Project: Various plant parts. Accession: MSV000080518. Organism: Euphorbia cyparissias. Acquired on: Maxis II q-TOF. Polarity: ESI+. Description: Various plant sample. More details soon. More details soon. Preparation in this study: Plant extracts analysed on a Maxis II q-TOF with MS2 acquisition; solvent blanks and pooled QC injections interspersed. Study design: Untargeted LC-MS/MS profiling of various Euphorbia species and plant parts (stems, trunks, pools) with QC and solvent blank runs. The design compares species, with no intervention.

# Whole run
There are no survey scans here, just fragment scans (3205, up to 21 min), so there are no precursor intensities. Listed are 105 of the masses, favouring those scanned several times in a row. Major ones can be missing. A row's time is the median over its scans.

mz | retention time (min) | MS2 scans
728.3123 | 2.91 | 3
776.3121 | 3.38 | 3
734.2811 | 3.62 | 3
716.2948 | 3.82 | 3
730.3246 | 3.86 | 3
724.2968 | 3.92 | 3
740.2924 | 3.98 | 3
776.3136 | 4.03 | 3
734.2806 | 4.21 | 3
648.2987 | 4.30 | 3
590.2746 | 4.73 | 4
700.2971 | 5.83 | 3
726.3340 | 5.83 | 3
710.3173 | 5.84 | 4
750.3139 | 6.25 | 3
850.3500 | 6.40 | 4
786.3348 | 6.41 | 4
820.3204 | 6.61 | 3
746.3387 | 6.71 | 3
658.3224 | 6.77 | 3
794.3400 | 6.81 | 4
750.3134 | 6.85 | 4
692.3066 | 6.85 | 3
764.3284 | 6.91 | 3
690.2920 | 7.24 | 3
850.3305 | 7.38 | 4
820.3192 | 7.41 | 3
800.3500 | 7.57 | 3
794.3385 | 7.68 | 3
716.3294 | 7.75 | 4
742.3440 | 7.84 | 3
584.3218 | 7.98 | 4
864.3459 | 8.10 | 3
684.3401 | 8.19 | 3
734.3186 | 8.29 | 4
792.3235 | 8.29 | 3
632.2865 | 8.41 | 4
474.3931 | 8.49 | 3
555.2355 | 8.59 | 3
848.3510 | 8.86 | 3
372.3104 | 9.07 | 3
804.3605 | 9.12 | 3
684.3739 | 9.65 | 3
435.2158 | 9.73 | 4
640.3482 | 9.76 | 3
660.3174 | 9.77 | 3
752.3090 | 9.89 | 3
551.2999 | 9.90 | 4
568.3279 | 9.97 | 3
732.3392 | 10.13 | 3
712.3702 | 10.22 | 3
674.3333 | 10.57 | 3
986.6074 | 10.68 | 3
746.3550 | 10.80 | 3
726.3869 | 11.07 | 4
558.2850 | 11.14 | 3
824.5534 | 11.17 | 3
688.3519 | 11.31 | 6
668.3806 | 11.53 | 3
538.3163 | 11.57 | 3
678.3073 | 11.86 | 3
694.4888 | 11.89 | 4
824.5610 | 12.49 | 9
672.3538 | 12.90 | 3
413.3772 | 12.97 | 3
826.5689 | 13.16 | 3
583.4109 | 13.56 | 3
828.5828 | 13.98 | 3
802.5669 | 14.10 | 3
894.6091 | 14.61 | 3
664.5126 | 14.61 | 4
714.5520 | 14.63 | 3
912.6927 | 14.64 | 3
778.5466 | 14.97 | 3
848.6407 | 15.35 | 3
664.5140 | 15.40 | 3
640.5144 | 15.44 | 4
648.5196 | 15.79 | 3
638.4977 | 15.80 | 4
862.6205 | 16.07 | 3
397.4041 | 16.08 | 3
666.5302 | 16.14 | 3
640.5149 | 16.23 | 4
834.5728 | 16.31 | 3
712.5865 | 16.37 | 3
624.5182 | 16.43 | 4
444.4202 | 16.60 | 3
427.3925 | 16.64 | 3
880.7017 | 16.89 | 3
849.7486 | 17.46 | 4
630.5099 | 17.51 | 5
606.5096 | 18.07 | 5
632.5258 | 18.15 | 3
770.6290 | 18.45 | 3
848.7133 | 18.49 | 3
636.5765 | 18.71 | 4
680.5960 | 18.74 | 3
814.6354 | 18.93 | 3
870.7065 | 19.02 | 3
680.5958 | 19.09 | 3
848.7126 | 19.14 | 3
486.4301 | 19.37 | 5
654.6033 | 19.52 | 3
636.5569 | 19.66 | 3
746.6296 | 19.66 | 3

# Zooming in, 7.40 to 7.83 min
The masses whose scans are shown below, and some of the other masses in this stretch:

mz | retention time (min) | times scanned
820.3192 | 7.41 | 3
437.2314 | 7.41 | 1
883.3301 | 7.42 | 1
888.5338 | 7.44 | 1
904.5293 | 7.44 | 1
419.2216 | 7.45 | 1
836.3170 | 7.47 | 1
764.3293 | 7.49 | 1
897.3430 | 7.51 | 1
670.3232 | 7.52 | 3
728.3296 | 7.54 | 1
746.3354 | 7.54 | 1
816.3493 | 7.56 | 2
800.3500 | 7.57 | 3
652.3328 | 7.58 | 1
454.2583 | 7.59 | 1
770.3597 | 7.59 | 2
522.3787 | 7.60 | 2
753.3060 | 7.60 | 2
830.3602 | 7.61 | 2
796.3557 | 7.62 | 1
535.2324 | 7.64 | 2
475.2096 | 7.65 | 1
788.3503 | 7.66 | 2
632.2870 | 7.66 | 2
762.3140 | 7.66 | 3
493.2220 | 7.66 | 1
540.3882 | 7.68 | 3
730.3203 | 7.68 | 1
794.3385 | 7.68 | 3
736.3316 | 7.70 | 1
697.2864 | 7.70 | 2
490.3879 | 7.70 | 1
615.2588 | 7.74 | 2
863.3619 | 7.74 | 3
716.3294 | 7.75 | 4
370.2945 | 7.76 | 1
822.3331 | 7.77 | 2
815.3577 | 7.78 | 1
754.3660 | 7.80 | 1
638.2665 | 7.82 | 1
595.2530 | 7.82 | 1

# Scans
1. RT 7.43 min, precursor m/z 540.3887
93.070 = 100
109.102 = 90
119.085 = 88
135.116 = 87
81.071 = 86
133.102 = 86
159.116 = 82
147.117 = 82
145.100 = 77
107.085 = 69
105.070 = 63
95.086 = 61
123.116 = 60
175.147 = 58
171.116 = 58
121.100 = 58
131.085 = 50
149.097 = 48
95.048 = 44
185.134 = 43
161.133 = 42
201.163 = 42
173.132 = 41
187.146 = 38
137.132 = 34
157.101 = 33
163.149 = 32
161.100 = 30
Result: C30H54NO7+; most likely C30H50O7 as [M+NH4]+. No structure assigned. (p = 0.89).
Peaks:
- 81.071 C6H9+
- 93.070 C7H9+
- 95.048 C6H7O+
- 95.086 C7H11+
- 105.070 C8H9+
- 107.085 C8H11+
- 109.102 C8H13+
- 119.085 C9H11+
- 121.100 C9H13+
- 123.116 C9H15+
- 131.085 C10H11+
- 133.102 C10H13+
- 135.116 C10H15+
- 137.132 C10H17+
- 145.100 C11H13+
- 147.117 C11H15+
- 149.097 C10H13O+
- 157.101 C12H13+
- 159.116 C12H15+
- 161.133 C12H17+
- 163.149 C12H19+
- 171.116 C13H15+
- 173.132 C13H17+
- 185.134 C14H17+
- 201.163 C15H21+

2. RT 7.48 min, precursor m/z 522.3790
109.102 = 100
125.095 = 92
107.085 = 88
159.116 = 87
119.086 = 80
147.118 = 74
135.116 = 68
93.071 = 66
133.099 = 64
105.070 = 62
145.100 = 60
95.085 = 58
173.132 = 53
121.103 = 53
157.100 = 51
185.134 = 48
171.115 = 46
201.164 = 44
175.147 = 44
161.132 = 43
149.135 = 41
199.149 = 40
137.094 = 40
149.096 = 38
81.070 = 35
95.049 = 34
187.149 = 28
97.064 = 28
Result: Composition C30H52NO6+; not identified further. (p = 0.98).
Peaks:
- 81.070 C6H9+
- 93.071 C7H9+
- 95.049 C6H7O+
- 95.085 C7H11+
- 97.064 C6H9O+
- 105.070 C8H9+
- 107.085 C8H11+
- 109.102 C8H13+
- 119.086 C9H11+
- 125.095 C8H13O+
- 135.116 C10H15+
- 145.100 C11H13+
- 149.096 C10H13O+
- 157.100 C12H13+
- 159.116 C12H15+
- 161.132 C12H17+
- 171.115 C13H15+
- 173.132 C13H17+
- 175.147 C13H19+
- 185.134 C14H17+
- 187.149 C14H19+
- 199.149 C15H19+
- 201.164 C15H21+

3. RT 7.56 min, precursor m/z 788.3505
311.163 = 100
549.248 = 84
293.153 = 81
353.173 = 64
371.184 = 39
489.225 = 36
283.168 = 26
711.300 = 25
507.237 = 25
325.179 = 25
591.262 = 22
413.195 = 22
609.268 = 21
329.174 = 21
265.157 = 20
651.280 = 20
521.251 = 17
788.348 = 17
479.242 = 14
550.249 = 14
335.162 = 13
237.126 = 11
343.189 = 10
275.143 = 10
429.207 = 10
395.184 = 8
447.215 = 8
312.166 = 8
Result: C40H54NO15+; most likely C40H50O15 as [M+NH4]+. No structure assigned. (p = 0.85).
Peaks:
- 237.126 C17H17O+
- 265.157 C19H21O+
- 275.143 C20H19O+
- 283.168 C19H23O2+
- 293.153 C20H21O2+
- 311.163 C20H23O3+
- 325.179 C21H25O3+
- 329.174 C20H25O4+
- 335.162 C22H23O3+
- 343.189 C21H27O4+
- 353.173 C22H25O4+
- 371.184 C22H27O5+
- 395.184 C24H27O5+
- 413.195 C24H29O6+
- 429.207 C28H29O4+
- 447.215 C28H31O5+
- 479.242 C29H35O6+
- 489.225 C30H33O6+
- 507.237 C30H35O7+
- 521.251 C31H37O7+
- 549.248 C32H37O8+
- 609.268 C34H41O10+
- 651.280 C36H43O11+
- 711.300 C38H47O13+
- 788.348 C40H54NO15+ (precursor)

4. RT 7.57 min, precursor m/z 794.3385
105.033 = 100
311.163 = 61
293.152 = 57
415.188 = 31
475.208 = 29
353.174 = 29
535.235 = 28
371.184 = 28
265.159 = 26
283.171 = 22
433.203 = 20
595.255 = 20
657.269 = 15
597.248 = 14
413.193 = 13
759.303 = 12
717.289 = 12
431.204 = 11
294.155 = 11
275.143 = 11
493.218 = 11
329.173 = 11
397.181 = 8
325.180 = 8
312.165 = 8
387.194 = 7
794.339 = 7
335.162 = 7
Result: Composition C42H52NO14+; not identified further. (p = 0.99).
Peaks:
- 105.033 C7H5O+
- 265.159 C19H21O+
- 275.143 C20H19O+
- 283.171 C19H23O2+
- 293.152 C20H21O2+
- 311.163 C20H23O3+
- 325.180 C21H25O3+
- 329.173 C20H25O4+
- 335.162 C22H23O3+
- 353.174 C22H25O4+
- 371.184 C22H27O5+
- 387.194 C26H27O3+
- 397.181 C27H25O3+
- 415.188 C27H27O4+
- 431.204 C24H31O7+
- 433.203 C27H29O5+
- 475.208 C29H31O6+
- 493.218 C29H33O7+
- 595.255 C33H39O10+
- 597.248 C36H37O8+
- 657.269 C38H41O10+
- 717.289 C40H45O12+
- 759.303 C42H47O13+
- 794.339 C42H52NO14+ (precursor)

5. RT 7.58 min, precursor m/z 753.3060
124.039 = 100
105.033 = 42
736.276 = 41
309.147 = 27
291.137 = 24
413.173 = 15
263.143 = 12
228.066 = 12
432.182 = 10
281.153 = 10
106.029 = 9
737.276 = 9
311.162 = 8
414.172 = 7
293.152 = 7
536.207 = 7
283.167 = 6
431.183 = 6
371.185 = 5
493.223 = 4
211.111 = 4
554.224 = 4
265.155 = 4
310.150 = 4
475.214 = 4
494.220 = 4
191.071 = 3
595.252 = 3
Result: Formula candidates: C35H49N2O16+, score 0.29; C48H41N4O5+, score 0.08.

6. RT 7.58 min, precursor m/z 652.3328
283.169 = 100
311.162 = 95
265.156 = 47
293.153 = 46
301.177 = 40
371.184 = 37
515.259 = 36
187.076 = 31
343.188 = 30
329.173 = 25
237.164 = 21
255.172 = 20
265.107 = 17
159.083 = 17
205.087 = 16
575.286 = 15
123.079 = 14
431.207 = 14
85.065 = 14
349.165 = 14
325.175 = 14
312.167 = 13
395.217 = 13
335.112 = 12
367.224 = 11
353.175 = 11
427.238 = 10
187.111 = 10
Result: Unknown.

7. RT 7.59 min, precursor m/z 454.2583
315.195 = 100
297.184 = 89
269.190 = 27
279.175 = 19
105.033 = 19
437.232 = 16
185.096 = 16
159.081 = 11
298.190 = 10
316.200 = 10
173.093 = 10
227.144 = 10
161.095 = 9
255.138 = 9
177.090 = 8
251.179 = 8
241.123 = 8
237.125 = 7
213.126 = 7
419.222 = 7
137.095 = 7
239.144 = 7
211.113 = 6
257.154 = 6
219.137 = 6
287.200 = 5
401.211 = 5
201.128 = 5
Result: C27H36NO5+; most likely C27H32O5 as [M+NH4]+. No structure assigned. (p = 0.98).
Peaks:
- 105.033 C7H5O+
- 137.095 C9H13O+
- 159.081 C11H11O+
- 161.095 C11H13O+
- 177.090 C11H13O2+
- 185.096 C13H13O+
- 201.128 C14H17O+
- 211.113 C15H15O+
- 213.126 C15H17O+
- 219.137 C14H19O2+
- 227.144 C16H19O+
- 239.144 C17H19O+
- 241.123 C16H17O2+
- 251.179 C19H23+
- 255.138 C17H19O2+
- 257.154 C17H21O2+
- 269.190 C19H25O+
- 279.175 C20H23O+
- 287.200 C19H27O2+
- 297.184 C20H25O2+
- 315.195 C20H27O3+
- 401.211 C27H29O3+
- 419.222 C27H31O4+
- 437.232 C27H33O5+

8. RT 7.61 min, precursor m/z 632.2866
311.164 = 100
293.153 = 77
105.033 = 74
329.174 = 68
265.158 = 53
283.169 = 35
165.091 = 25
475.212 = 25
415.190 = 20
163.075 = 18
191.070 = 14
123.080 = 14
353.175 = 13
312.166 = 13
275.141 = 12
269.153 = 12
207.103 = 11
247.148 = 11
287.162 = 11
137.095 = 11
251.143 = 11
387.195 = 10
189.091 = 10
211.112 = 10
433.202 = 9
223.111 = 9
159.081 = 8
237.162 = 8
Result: C36H42NO9+; most likely C36H38O9 as [M+NH4]+. No structure assigned. (p = 0.99).
Peaks:
- 105.033 C7H5O+
- 123.080 C8H11O+
- 137.095 C9H13O+
- 159.081 C11H11O+
- 163.075 C10H11O2+
- 165.091 C10H13O2+
- 189.091 C12H13O2+
- 191.070 C11H11O3+
- 207.103 C12H15O3+
- 211.112 C15H15O+
- 223.111 C16H15O+
- 237.162 C18H21+
- 247.148 C19H19+
- 251.143 C18H19O+
- 265.158 C19H21O+
- 269.153 C18H21O2+
- 275.141 C20H19O+
- 283.169 C19H23O2+
- 287.162 C18H23O3+
- 293.153 C20H21O2+
- 311.164 C20H23O3+
- 329.174 C20H25O4+
- 353.175 C22H25O4+
- 387.195 C26H27O3+
- 415.190 C27H27O4+
- 433.202 C27H29O5+
- 475.212 C29H31O6+

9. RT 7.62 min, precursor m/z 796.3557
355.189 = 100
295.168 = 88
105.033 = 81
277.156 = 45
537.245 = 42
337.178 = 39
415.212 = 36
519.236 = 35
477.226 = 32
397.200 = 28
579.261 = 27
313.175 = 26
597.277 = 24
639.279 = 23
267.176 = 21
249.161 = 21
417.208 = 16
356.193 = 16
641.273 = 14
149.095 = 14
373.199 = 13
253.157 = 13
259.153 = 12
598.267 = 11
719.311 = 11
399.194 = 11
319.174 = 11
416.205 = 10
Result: Ion formula probably C42H54NO14+. (p = 0.58).
Peaks:
- 105.033 C7H5O+
- 149.095 C10H13O+
- 253.157 C18H21O+
- 259.153 C13H23O5+
- 267.176 C19H23O+
- 295.168 C20H23O2+
- 319.174 C15H27O7+
- 337.178 C22H25O3+
- 355.189 C22H27O4+
- 373.199 C22H29O5+
- 397.200 C24H29O5+
- 399.194 C27H27O3+
- 415.212 C24H31O6+
- 416.205 C23H30NO6+
- 417.208 C27H29O4+
- 477.226 C29H33O6+
- 519.236 C31H35O7+
- 537.245 C31H37O8+
- 597.277 C29H43NO12+•
- 598.267 C32H40NO10+
- 639.279 C35H43O11+
- 719.311 C40H47O12+

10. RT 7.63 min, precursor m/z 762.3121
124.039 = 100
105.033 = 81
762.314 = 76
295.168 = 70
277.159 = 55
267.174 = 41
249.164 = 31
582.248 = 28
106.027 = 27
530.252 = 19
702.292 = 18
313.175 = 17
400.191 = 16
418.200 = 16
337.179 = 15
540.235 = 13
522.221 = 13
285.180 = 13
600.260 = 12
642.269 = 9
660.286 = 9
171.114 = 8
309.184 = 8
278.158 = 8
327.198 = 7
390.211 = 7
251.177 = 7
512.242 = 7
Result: C41H48NO13+; most likely C41H47NO13 as [M+H]+. No structure assigned. (p = 0.92).
Peaks:
- 105.033 C7H5O+
- 124.039 C6H6NO2+
- 249.164 C19H21+
- 267.174 C19H23O+
- 277.159 C20H21O+
- 278.158 C12H24NO6+
- 295.168 C20H23O2+
- 309.184 C21H25O2+
- 337.179 C22H25O3+
- 390.211 C18H32NO8+
- 400.191 C26H26NO3+
- 418.200 C26H28NO4+
- 512.242 C32H34NO5+
- 522.221 C22H36NO13+
- 530.252 C32H36NO6+
- 582.248 C35H36NO7+
- 600.260 C35H38NO8+
- 642.269 C37H40NO9+
- 702.292 C39H44NO11+
- 762.314 C41H48NO13+ (precursor)

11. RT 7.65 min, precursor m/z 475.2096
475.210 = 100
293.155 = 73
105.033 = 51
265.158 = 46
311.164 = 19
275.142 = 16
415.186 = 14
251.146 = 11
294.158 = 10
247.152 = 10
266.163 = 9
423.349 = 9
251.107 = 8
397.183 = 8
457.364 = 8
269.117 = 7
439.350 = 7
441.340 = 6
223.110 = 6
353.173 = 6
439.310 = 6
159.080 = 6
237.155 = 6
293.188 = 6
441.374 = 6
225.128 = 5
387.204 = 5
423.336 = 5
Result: Ion formula probably C29H31O6+. (p = 0.71).
Peaks:
- 105.033 C7H5O+
- 159.080 C11H11O+
- 223.110 C16H15O+
- 225.128 C16H17O+
- 251.107 C17H15O2+
- 265.158 C19H21O+
- 269.117 C17H17O3+
- 275.142 C20H19O+
- 293.155 C20H21O2+
- 293.188 C21H25O+
- 311.164 C20H23O3+
- 353.173 C22H25O4+
- 397.183 C27H25O3+
- 475.210 C29H31O6+ (precursor)

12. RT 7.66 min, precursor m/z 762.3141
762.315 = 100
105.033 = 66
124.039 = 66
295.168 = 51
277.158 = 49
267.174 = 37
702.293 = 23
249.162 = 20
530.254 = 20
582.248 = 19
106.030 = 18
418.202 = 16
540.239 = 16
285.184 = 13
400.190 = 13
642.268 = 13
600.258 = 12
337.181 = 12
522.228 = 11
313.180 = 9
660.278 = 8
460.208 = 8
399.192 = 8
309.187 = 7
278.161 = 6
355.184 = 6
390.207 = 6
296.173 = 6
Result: C41H48NO13+; most likely C41H47NO13 as [M+H]+. No structure assigned. (p = 0.92).
Peaks:
- 105.033 C7H5O+
- 106.030 C6H4NO+
- 124.039 C6H6NO2+
- 249.162 C19H21+
- 267.174 C19H23O+
- 277.158 C20H21O+
- 285.184 C19H25O2+
- 295.168 C20H23O2+
- 309.187 C21H25O2+
- 313.180 C20H25O3+
- 337.181 C22H25O3+
- 390.207 C25H28NO3+
- 399.192 C27H27O3+
- 400.190 C26H26NO3+
- 418.202 C26H28NO4+
- 522.228 C33H32NO5+
- 530.254 C32H36NO6+
- 540.239 C33H34NO6+
- 582.248 C35H36NO7+
- 600.258 C35H38NO8+
- 642.268 C37H40NO9+
- 660.278 C37H42NO10+
- 702.293 C39H44NO11+
- 762.315 C41H48NO13+ (precursor)

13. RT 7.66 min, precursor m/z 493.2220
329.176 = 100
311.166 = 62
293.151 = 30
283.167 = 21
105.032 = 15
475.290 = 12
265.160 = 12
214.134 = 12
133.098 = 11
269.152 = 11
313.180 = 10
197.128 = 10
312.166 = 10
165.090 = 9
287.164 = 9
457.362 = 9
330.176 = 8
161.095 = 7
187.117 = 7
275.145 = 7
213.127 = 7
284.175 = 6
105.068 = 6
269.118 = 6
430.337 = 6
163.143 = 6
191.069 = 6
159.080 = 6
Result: Ion formula probably C29H33O7+. (p = 0.86).
Candidates for C29H32O7 [M+H]+, with the chance of each:
- 0.10 Anthoptilide D, CC(=O)OC1C(=O)C=C(C)C2CC3=C(C)C(=O)OC3C=C(C)CCC(OC(=O)c3ccccc3)C21C
- 0.90 not listed
Peaks:
- 159.080 C11H11O+
- 191.069 C11H11O3+
- 213.127 C15H17O+
- 214.134 C15H18O+•
- 265.160 C19H21O+
- 269.118 C17H17O3+
- 269.152 C18H21O2+
- 283.167 C19H23O2+
- 287.164 C18H23O3+
- 293.151 C20H21O2+
- 311.166 C20H23O3+
- 313.180 C20H25O3+
- 329.176 C20H25O4+

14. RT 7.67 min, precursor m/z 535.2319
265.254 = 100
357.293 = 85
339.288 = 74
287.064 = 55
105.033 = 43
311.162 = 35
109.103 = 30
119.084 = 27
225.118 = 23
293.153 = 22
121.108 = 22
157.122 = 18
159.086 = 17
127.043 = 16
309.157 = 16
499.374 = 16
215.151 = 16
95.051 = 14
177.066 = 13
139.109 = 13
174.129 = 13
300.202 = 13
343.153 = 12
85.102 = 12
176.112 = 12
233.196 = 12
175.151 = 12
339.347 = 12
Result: Ion formula probably C31H35O8+. This ion alone may not settle the call. Much of the strong signal is not assigned to this ion.

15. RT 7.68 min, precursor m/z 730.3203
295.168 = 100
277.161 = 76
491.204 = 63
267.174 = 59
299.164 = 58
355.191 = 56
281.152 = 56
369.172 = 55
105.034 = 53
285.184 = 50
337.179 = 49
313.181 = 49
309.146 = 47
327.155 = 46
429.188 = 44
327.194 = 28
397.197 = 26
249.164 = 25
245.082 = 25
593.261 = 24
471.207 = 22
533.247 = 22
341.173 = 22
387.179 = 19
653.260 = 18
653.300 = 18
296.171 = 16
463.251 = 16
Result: Formula candidates: C41H48NO11+, score 0.19.

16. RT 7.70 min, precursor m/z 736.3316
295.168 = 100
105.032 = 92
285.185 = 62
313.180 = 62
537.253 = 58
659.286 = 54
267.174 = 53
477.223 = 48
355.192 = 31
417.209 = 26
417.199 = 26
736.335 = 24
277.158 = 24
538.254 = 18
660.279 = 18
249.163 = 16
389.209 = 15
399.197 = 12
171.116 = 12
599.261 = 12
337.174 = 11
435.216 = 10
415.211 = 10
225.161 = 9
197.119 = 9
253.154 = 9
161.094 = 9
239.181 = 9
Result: Composition C40H50NO12+; not identified further. (p = 0.99).
Peaks:
- 171.116 C13H15+
- 197.119 C11H17O3+
- 239.181 C18H23+
- 249.163 C19H21+
- 267.174 C19H23O+
- 277.158 C20H21O+
- 285.185 C19H25O2+
- 295.168 C20H23O2+
- 313.180 C20H25O3+
- 355.192 C22H27O4+
- 389.209 C26H29O3+
- 399.197 C27H27O3+
- 415.211 C24H31O6+
- 435.216 C27H31O5+
- 477.223 C29H33O6+
- 599.261 C36H39O8+
- 659.286 C38H43O10+
- 660.279 C37H42NO10+
- 736.335 C40H50NO12+ (precursor)

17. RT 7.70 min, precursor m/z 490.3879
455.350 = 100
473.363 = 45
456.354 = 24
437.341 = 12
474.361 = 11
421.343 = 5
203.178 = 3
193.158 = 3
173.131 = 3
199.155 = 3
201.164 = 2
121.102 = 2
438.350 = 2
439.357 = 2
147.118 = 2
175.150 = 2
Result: Composition C30H52NO4+; not identified further. (p = 0.99).
Peaks:
- 437.341 C30H45O2+
- 455.350 C30H47O3+
- 473.363 C30H49O4+
- 474.361 C29H48NO4+

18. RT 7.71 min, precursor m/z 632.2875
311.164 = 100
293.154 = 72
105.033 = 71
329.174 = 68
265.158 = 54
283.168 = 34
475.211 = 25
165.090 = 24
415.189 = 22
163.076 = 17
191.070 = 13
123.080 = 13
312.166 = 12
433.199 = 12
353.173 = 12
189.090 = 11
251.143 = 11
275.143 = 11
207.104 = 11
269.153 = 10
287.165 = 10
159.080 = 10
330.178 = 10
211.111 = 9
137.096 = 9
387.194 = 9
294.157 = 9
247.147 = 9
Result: C36H42NO9+; most likely C36H38O9 as [M+NH4]+. No structure assigned. (p = 0.99).
Peaks:
- 105.033 C7H5O+
- 123.080 C8H11O+
- 137.096 C9H13O+
- 159.080 C11H11O+
- 163.076 C10H11O2+
- 165.090 C10H13O2+
- 189.090 C12H13O2+
- 191.070 C11H11O3+
- 207.104 C15H13N+•
- 211.111 C15H15O+
- 247.147 C19H19+
- 251.143 C18H19O+
- 265.158 C19H21O+
- 269.153 C18H21O2+
- 275.143 C20H19O+
- 283.168 C19H23O2+
- 287.165 C18H23O3+
- 293.154 C20H21O2+
- 311.164 C20H23O3+
- 329.174 C20H25O4+
- 353.173 C22H25O4+
- 387.194 C26H27O3+
- 415.189 C27H27O4+
- 433.199 C27H29O5+
- 475.211 C29H31O6+

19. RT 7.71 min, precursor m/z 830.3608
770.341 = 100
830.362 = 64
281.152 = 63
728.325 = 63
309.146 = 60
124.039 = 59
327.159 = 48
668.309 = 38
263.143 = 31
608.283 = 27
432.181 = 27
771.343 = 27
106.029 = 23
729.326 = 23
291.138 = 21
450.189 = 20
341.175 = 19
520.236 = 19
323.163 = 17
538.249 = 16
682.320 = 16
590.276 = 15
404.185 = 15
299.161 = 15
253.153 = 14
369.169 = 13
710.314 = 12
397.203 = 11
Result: Precursor loses C2H4O2 to 770.341, C6H10O5 to 668.309.

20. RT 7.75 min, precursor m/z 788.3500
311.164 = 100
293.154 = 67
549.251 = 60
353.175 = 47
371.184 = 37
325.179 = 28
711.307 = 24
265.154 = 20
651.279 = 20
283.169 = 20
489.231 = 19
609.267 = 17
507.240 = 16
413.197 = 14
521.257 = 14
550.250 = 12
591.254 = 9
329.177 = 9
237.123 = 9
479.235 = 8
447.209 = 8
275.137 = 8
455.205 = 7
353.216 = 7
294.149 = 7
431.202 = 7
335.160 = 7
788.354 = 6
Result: Composition C40H54NO15+; not identified further. (p = 0.90).
Peaks:
- 283.169 C19H23O2+
- 293.154 C20H21O2+
- 294.149 C19H20NO2+
- 311.164 C20H23O3+
- 325.179 C21H25O3+
- 353.175 C22H25O4+
- 353.216 C16H33O8+
- 371.184 C22H27O5+
- 413.197 C24H29O6+
- 431.202 C31H27O2+
- 447.209 C17H35O13+
- 455.205 C26H31O7+
- 479.235 C18H39O14+
- 489.231 C23H37O11+
- 550.250 C24H40NO13+
- 609.267 C34H41O10+
- 651.279 C36H43O11+
- 711.307 C34H49NO15+•
- 788.354 C40H54NO15+ (precursor)

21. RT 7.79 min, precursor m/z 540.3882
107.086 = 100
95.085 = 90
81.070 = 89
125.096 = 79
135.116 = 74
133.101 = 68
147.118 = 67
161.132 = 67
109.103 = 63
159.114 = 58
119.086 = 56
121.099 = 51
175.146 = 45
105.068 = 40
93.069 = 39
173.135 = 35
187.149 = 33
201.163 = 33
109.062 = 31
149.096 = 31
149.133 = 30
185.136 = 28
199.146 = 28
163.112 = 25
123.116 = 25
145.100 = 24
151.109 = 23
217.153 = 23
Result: C30H54NO7+; most likely C30H50O7 as [M+NH4]+. No structure assigned. This scan alone may not settle the call. (p = 0.83).
Peaks:
- 81.070 C6H9+
- 93.069 C7H9+
- 95.085 C7H11+
- 107.086 C8H11+
- 119.086 C9H11+
- 123.116 C9H15+
- 125.096 C8H13O+
- 133.101 C10H13+
- 135.116 C10H15+
- 145.100 C11H13+
- 147.118 C11H15+
- 149.096 C10H13O+
- 149.133 C11H17+
- 161.132 C12H17+
- 163.112 C11H15O+
- 187.149 C14H19+
- 201.163 C15H21+

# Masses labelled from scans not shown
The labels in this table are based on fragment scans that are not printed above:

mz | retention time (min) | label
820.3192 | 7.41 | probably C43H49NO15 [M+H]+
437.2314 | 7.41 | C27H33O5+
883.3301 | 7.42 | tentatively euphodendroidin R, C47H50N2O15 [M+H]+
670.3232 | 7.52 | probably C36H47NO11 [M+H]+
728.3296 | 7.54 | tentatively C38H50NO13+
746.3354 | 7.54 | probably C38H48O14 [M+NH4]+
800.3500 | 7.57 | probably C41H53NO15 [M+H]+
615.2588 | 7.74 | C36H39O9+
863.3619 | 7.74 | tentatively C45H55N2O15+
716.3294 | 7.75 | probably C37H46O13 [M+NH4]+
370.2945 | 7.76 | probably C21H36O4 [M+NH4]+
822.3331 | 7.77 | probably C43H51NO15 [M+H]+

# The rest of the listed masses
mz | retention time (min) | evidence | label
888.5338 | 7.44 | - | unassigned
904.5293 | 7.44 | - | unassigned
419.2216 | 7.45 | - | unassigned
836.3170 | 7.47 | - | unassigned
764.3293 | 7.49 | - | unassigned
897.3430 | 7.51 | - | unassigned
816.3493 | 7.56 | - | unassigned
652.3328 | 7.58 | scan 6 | unassigned
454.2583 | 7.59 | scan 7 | probably C27H32O5 [M+NH4]+
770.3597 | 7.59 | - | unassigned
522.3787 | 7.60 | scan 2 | C30H52NO6+
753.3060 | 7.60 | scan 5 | unassigned
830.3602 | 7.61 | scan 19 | unassigned
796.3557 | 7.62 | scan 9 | tentatively C42H54NO14+
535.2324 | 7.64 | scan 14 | tentatively C31H35O8+ (the spectrum may be mixed)
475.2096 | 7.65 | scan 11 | tentatively C29H31O6+
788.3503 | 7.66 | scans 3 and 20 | probably C40H50O15 [M+NH4]+
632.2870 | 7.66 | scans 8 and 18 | probably C36H38O9 [M+NH4]+
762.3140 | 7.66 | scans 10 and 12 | probably C41H47NO13 [M+H]+
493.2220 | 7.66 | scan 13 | tentatively C29H33O7+
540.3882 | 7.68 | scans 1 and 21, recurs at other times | probably C30H50O7 [M+NH4]+ (perhaps background, or a peak's tail)
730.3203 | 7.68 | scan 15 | unassigned
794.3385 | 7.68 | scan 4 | C42H52NO14+
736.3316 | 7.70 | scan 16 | C40H50NO12+
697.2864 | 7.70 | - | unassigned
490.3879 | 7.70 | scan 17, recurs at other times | C30H52NO4+ (perhaps background, or a peak's tail)
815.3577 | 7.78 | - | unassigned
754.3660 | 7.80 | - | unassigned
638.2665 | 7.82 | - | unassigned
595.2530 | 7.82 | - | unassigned